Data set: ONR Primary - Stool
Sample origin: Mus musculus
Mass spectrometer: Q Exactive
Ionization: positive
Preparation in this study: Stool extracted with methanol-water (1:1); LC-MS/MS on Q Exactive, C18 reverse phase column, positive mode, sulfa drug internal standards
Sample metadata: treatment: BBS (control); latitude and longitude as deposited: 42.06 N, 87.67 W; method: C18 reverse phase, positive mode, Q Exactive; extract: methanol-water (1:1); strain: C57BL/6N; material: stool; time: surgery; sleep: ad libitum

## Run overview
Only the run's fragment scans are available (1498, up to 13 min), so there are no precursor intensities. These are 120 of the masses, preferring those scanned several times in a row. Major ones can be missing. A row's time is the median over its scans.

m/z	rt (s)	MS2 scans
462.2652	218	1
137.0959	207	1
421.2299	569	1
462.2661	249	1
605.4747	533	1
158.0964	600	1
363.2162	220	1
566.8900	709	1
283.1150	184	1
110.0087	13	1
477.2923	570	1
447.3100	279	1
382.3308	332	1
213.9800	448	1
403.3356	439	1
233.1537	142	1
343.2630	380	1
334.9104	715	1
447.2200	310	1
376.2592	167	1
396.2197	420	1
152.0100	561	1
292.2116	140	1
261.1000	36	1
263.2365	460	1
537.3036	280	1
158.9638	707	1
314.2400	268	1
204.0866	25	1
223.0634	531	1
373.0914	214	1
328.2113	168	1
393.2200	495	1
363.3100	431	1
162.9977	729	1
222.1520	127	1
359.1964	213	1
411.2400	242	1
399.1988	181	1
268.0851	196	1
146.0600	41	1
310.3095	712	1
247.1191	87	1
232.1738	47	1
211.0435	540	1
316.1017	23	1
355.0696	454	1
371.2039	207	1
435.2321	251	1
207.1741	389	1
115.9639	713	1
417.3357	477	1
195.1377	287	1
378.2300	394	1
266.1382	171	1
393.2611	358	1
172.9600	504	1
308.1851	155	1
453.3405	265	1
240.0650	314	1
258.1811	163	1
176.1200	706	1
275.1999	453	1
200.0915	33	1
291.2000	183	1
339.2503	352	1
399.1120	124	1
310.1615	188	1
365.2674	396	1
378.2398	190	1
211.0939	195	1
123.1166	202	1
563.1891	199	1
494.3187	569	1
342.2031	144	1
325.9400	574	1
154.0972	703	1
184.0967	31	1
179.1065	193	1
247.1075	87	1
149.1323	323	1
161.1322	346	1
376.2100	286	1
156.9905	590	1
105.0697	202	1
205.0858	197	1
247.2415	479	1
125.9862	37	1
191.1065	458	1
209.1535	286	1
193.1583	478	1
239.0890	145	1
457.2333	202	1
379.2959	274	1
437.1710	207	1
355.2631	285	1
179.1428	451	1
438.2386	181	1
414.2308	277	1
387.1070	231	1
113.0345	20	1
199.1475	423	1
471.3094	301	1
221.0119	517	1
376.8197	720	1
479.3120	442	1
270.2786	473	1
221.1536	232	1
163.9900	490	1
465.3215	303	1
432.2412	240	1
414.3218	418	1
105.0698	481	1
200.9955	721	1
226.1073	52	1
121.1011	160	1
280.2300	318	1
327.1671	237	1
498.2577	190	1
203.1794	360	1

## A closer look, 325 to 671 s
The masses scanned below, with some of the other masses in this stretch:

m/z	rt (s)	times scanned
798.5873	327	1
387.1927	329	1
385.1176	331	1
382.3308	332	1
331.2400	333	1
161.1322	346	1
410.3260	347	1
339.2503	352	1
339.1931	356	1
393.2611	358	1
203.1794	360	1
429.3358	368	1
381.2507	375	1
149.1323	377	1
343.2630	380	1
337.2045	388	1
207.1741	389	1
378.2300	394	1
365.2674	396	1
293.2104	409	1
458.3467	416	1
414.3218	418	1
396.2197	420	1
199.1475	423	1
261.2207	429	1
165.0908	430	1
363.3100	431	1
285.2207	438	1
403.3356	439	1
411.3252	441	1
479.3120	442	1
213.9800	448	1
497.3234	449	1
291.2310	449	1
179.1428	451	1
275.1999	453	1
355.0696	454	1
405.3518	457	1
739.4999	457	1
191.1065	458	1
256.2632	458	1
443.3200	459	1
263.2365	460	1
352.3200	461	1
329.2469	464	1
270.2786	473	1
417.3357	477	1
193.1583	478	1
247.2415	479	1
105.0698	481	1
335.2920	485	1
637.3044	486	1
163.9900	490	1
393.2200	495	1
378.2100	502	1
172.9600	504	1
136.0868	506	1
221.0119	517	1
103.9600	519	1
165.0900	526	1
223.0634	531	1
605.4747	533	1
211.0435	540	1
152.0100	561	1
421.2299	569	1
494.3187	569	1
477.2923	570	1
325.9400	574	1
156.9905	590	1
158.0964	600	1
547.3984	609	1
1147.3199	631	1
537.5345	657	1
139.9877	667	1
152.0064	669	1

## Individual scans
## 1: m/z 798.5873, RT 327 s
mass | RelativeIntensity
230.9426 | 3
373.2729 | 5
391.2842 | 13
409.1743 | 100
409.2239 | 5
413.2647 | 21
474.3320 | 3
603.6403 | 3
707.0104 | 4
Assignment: Tentatively 12-Ketolithocholic acid, CC(CCC(=O)O)C1CCC2C3CCC4CC(O)CCC4(C)C3CC(=O)C12C or a related isomer (C24H38O4, [2M+NH4]+). This ion alone may not settle the call.
Assigned peaks:
373.2729: C24H37O3+
391.2842: C24H39O4+
409.1743: C20H27NO8+•

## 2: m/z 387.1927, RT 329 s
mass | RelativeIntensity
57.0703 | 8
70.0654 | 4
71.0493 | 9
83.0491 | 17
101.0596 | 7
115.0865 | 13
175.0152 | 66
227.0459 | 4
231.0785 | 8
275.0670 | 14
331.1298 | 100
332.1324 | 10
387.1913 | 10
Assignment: Ion formula probably C21H27N2O5+.
Assigned peaks:
57.0703: C4H9+
71.0493: C4H7O+
83.0491: C5H7O+
101.0596: C5H9O2+
115.0865: C5H11N2O+
227.0459: C12H7N2O3+
275.0670: C13H11N2O5+
331.1298: C17H19N2O5+
387.1913: C21H27N2O5+ precursor

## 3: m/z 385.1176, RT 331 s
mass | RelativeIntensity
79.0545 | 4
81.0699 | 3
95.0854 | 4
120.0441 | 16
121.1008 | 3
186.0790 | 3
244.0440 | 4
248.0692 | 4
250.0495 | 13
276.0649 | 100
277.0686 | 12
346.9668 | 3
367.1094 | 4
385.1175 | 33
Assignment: C23H17N2O4+; most likely C23H16N2O4 as [M+H]+. No structure assigned.
Structure candidates for C23H16N2O4 [M+H]+, most likely first:
O=C1C2=CN(c3ccc(O)cc3)C(=O)c3ccccc3NC2Oc2ccccc21 (0.11)
O=C1c2ccccc2NC(c2coc3ccccc3c2=O)N1c1ccccc1O (in silico) (0.04)
not listed (0.85)
Assigned peaks:
120.0441: C7H6NO+
250.0495: C15H8NO3+
276.0649: C17H10NO3+
385.1175: C23H17N2O4+ precursor

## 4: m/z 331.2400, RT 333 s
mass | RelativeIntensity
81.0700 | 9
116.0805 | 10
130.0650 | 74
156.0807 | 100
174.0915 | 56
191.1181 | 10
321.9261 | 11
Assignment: Ion formula probably C20H31N2O2+.
Assigned peaks:
81.0700: C6H9+
130.0650: C9H8N+
156.0807: C11H10N+
174.0915: C11H12NO+
191.1181: C11H15N2O+

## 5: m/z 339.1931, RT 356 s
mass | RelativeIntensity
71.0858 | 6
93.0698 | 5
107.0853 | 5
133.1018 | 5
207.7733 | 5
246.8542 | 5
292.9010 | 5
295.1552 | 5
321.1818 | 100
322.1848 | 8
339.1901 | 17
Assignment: C20H28NaO3+; most likely C20H28O3 as [M+Na]+. No structure assigned.
Assigned peaks:
71.0858: C5H11+
93.0698: C7H9+
107.0853: C8H11+
133.1018: C10H13+
321.1818: C20H26NaO2+
339.1901: C20H28NaO3+ precursor

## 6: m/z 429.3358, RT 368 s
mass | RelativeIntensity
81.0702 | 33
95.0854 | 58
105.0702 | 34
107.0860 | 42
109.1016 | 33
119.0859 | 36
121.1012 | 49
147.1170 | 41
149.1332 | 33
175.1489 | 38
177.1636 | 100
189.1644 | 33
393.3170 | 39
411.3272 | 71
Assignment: Level 3: related to the [M+H]+ ion of 9-acetyl-17-hydroxy-10,14-dimethyl-20-oxahexacyclo[11.9.0.0<2,10>.0<4,9>.0<14, 19>.0<19,21>]docosane, CC(=O)C12CCCCC1CC1C3CC4OC45CC(O)CCC5(C)C3CCC12C, with +C3H6 (+42.0470 Da). That gives C28H44O3 ([M+H]+). The link is tentative.
Assigned peaks:
81.0702: C6H9+
95.0854: C7H11+
105.0702: C8H9+
107.0860: C8H11+
109.1016: C8H13+
119.0859: C9H11+
121.1012: C9H13+
147.1170: C11H15+
149.1332: C11H17+
175.1489: C13H19+
177.1636: C13H21+
189.1644: C14H21+
411.3272: C28H43O2+

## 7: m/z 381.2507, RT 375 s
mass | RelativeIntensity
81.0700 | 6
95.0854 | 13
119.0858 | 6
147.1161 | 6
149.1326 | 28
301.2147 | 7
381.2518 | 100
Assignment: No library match. No formula scored well. Low-mass fragments fit 149.1326 C11H17+, 147.1161 C11H15+, 119.0858 C9H11+, 95.0854 C7H11+, 81.0700 C6H9+.

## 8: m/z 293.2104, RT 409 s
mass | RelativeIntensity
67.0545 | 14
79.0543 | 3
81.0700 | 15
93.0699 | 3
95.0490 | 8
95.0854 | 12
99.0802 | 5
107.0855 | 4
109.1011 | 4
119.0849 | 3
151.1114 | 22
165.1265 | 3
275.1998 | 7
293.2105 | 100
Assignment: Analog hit: FA 18:3;O | [M+H-H2O]+ | delta +15.9949 | +O. That gives C18H29O3+. The link is tentative.
Assigned peaks:
67.0545: C5H7+
79.0543: C6H7+
81.0700: C6H9+
93.0699: C7H9+
95.0490: C6H7O+
95.0854: C7H11+
99.0802: C6H11O+
107.0855: C8H11+
109.1011: C8H13+
119.0849: C9H11+
151.1114: C10H15O+
165.1265: C11H17O+
293.2105: C18H29O3+ precursor

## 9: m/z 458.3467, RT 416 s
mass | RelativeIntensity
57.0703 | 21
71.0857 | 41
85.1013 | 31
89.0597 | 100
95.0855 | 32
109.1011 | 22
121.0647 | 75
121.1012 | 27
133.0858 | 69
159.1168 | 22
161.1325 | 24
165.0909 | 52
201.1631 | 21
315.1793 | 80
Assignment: Ion formula C25H48NO6+; adduct and structure open.
Assigned peaks:
57.0703: C4H9+
71.0857: C5H11+
85.1013: C6H13+
95.0855: C7H11+
109.1011: C8H13+
121.0647: C8H9O+
121.1012: C9H13+
159.1168: C12H15+
161.1325: C12H17+
165.0909: C10H13O2+
201.1631: C15H21+
315.1793: C16H27O6+

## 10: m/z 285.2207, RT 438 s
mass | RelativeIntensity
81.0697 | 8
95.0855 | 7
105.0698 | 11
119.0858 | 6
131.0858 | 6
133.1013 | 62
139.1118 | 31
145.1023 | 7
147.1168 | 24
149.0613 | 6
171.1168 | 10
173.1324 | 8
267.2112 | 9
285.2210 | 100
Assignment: Ion formula C20H29O+; adduct and structure open.
Assigned peaks:
81.0697: C6H9+
95.0855: C7H11+
105.0698: C8H9+
119.0858: C9H11+
131.0858: C10H11+
133.1013: C10H13+
139.1118: C9H15O+
147.1168: C11H15+
171.1168: C13H15+
173.1324: C13H17+
267.2112: C20H27+
285.2210: C20H29O+ precursor

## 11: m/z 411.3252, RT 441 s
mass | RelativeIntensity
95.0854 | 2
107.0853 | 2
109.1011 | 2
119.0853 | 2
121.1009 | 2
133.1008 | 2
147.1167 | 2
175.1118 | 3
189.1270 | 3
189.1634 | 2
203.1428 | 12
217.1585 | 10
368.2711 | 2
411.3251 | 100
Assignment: Ion formula C28H43O2+; adduct and structure open.
Assigned peaks:
95.0854: C7H11+
107.0853: C8H11+
109.1011: C8H13+
119.0853: C9H11+
121.1009: C9H13+
133.1008: C10H13+
147.1167: C11H15+
175.1118: C12H15O+
189.1270: C13H17O+
189.1634: C14H21+
203.1428: C14H19O+
217.1585: C15H21O+
368.2711: C25H36O2+•
411.3251: C28H43O2+ precursor

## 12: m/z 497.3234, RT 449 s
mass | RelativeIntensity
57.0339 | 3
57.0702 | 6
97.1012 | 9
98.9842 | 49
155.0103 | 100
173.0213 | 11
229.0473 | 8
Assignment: Lipid LPG O-18:1 (C24H49O8P, [M+H]+); chains and positions are not fixed.
Assigned peaks:
57.0702: C4H9+
97.1012: C7H13+
98.9842: H4O4P+
155.0103: C3H8O5P+
173.0213: C3H10O6P+
229.0473: C6H14O7P+

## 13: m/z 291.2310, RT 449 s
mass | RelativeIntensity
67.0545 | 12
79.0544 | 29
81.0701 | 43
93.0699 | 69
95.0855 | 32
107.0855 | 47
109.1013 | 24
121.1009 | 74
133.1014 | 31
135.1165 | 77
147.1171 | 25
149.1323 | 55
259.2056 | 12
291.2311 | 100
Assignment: Ion formula C19H31O2+; adduct and structure open.
Assigned peaks:
67.0545: C5H7+
79.0544: C6H7+
81.0701: C6H9+
93.0699: C7H9+
95.0855: C7H11+
107.0855: C8H11+
109.1013: C8H13+
121.1009: C9H13+
133.1014: C10H13+
135.1165: C10H15+
147.1171: C11H15+
149.1323: C11H17+
259.2056: C18H27O+
291.2311: C19H31O2+ precursor

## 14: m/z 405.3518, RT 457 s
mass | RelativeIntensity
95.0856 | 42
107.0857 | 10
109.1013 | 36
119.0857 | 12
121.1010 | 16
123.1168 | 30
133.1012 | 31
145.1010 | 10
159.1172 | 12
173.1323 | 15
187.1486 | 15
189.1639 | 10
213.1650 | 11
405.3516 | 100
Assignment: Ion formula C30H45+; adduct and structure open.
Assigned peaks:
95.0856: C7H11+
107.0857: C8H11+
109.1013: C8H13+
119.0857: C9H11+
121.1010: C9H13+
123.1168: C9H15+
133.1012: C10H13+
145.1010: C11H13+
159.1172: C12H15+
173.1323: C13H17+
187.1486: C14H19+
189.1639: C14H21+
405.3516: C30H45+ precursor

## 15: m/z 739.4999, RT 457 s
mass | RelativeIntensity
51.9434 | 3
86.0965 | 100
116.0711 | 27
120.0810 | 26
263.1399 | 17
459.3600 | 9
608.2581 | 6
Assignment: C42H67N4O7+; most likely C42H66N4O7 as [M+H]+. No structure assigned.
Structure candidates for C42H66N4O7 [M+H]+, most likely first:
CCCCCC=CCC=CCCCCCCCC(=O)NC(C(=O)NC(C(=O)NC(Cc1ccccc1)C(=O)N1CCCC1C(=O)O)C(C)CC)C(C)O (in silico) (0.18)
not listed (0.82)
Assigned peaks:
86.0965: C5H12N+
116.0711: C5H10NO2+
120.0810: C8H10N+
263.1399: C14H19N2O3+

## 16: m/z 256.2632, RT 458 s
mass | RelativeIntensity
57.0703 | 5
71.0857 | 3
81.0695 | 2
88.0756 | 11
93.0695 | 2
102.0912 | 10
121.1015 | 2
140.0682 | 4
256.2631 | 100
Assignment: [M+H]+ of C16H33NO. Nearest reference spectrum Palmitamide, C(CCCCCCCCCC)CCCCC(N)=O; the fit is partial, so an isomer is as likely. In shorthand, FA 16:0 amide. Ambiguous: 4-Dodecylmorpholine fits too.
Assigned peaks:
57.0703: C4H9+
71.0857: C5H11+
81.0695: C6H9+
88.0756: C4H10NO+
102.0912: C5H12NO+
121.1015: C9H13+
256.2631: C16H34NO+ precursor

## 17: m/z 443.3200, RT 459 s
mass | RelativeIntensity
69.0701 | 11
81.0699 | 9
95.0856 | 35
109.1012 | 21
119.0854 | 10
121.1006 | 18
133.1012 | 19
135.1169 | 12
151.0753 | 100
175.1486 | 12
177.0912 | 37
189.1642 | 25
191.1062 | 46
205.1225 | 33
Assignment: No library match. No formula scored well. Low-mass fragments fit 135.1169 C10H15+, 133.1012 C10H13+, 121.1006 C9H13+, 119.0854 C9H11+, 109.1012 C8H13+, 95.0856 C7H11+, 81.0699 C6H9+, 69.0701 C5H9+.

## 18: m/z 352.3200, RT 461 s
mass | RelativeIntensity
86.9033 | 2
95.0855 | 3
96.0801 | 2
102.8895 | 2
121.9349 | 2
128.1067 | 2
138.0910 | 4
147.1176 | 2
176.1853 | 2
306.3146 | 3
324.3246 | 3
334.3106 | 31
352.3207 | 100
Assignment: C22H42NO2+; most likely C22H41NO2 as [M+H]+. No structure assigned.
Assigned peaks:
95.0855: C7H11+
96.0801: C6H10N+
128.1067: C7H14NO+
138.0910: C8H12NO+
147.1176: C11H15+
306.3146: C21H40N+
324.3246: C21H42NO+
334.3106: C22H40NO+
352.3207: C22H42NO2+ precursor

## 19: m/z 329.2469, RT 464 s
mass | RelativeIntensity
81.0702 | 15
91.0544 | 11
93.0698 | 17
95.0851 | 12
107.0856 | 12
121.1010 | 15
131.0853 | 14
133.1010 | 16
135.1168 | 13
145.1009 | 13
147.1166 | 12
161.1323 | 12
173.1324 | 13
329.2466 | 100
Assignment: Ion formula C22H33O2+; adduct and structure open.
Assigned peaks:
81.0702: C6H9+
91.0544: C7H7+
93.0698: C7H9+
95.0851: C7H11+
107.0856: C8H11+
121.1010: C9H13+
131.0853: C10H11+
133.1010: C10H13+
135.1168: C10H15+
145.1009: C11H13+
147.1166: C11H15+
161.1323: C12H17+
173.1324: C13H17+
329.2466: C22H33O2+ precursor

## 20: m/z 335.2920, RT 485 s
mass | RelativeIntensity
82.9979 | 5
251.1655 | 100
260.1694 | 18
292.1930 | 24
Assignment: Ion formula probably C20H40NaO2+. Much of the strong signal is not assigned to this ion.

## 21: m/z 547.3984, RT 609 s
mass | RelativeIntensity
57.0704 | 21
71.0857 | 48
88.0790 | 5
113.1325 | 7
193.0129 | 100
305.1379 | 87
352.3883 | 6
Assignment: Ion formula C33H55O6+; adduct and structure open. Likely class: Benzene and substituted derivatives.
Assigned peaks:
57.0704: C4H9+
71.0857: C5H11+
113.1325: C8H17+
193.0129: C9H5O5+
305.1379: C17H21O5+

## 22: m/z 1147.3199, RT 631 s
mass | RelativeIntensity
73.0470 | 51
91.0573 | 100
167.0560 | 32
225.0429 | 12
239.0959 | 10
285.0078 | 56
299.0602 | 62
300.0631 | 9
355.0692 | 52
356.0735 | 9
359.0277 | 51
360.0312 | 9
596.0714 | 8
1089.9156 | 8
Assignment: Likely siloxane background ion.

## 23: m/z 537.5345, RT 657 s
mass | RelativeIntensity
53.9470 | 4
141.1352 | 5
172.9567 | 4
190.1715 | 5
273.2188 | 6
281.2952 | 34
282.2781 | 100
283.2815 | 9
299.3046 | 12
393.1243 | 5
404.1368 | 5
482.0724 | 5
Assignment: Tentatively N-[2-(hexadecanoylamino)ethyl]hexadecanamide, CCCCCCCCCCCCCCCC(=O)NCCNC(=O)CCCCCCCCCCCCCCC or a related isomer (C34H68N2O2, [M+H]+).
Assigned peaks:
281.2952: C18H37N2+
282.2781: C18H36NO+
299.3046: C18H39N2O+

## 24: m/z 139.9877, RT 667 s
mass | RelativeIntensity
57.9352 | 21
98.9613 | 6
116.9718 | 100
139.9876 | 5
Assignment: Likely inorganic or metal-containing ion.

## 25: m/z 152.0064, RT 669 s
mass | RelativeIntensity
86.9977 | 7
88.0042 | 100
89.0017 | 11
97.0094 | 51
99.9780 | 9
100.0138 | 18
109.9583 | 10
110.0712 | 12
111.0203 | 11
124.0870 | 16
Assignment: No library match. No formula scored well.

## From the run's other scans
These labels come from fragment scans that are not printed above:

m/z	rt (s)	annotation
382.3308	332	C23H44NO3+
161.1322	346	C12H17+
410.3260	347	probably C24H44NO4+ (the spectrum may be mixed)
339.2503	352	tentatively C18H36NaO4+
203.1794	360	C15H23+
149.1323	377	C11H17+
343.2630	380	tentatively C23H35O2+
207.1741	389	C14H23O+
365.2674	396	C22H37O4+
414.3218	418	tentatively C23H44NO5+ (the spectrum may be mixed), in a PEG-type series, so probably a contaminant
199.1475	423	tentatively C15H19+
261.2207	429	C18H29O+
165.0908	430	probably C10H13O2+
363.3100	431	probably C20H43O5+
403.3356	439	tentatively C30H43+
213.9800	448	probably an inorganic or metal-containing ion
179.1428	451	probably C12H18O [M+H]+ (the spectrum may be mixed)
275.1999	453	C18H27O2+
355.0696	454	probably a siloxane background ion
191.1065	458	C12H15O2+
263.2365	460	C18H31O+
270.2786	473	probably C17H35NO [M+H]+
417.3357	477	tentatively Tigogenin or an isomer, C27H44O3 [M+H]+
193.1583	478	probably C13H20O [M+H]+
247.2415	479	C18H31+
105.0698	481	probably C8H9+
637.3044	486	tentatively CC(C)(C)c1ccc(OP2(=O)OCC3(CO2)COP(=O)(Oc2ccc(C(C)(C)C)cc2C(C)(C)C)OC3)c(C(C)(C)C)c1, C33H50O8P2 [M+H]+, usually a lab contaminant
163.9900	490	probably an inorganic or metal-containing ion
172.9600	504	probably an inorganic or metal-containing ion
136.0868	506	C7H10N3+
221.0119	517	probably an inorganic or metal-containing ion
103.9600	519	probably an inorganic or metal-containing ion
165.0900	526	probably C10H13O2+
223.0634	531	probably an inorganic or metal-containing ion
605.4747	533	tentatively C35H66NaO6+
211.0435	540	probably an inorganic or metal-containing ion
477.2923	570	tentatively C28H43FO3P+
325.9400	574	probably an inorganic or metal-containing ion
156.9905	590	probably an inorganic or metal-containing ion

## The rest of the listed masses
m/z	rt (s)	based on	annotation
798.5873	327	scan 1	tentatively 12-Ketolithocholic acid or an isomer, C24H38O4 [2M+NH4]+
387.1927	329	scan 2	tentatively C21H27N2O5+
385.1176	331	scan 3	probably C23H16N2O4 [M+H]+
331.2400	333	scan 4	tentatively C20H31N2O2+
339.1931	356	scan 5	probably C20H28O3 [M+Na]+
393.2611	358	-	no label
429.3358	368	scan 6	probably C28H44O3 [M+H]+
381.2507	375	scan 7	no label
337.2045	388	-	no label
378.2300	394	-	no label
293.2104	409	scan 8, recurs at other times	C18H29O3+ (perhaps background, or a peak's tail)
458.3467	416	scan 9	C25H48NO6+, in a PEG-type series, so probably a contaminant
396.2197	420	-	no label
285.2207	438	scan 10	C20H29O+
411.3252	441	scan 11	C28H43O2+
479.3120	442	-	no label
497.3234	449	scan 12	LPG O-18:1, C24H49O8P [M+H]+
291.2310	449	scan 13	C19H31O2+
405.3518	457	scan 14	C30H45+
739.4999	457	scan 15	probably C42H66N4O7 [M+H]+
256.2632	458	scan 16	tentatively Palmitamide or an isomer, C16H33NO [M+H]+, usually a lab contaminant
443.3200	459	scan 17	no label
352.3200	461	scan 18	probably C22H41NO2 [M+H]+
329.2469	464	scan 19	C22H33O2+
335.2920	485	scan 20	tentatively C20H40NaO2+ (the spectrum may be mixed)
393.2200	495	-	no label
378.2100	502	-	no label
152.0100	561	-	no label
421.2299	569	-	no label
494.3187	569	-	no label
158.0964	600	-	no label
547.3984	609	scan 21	C33H55O6+
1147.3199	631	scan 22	probably a siloxane background ion
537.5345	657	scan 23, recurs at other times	tentatively N-[2-(hexadecanoylamino)ethyl]hexadecanamide or an isomer, C34H68N2O2 [M+H]+, usually a lab contaminant (perhaps background, or a peak's tail)
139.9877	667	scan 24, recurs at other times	probably an inorganic or metal-containing ion (perhaps background, or a peak's tail)
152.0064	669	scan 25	no label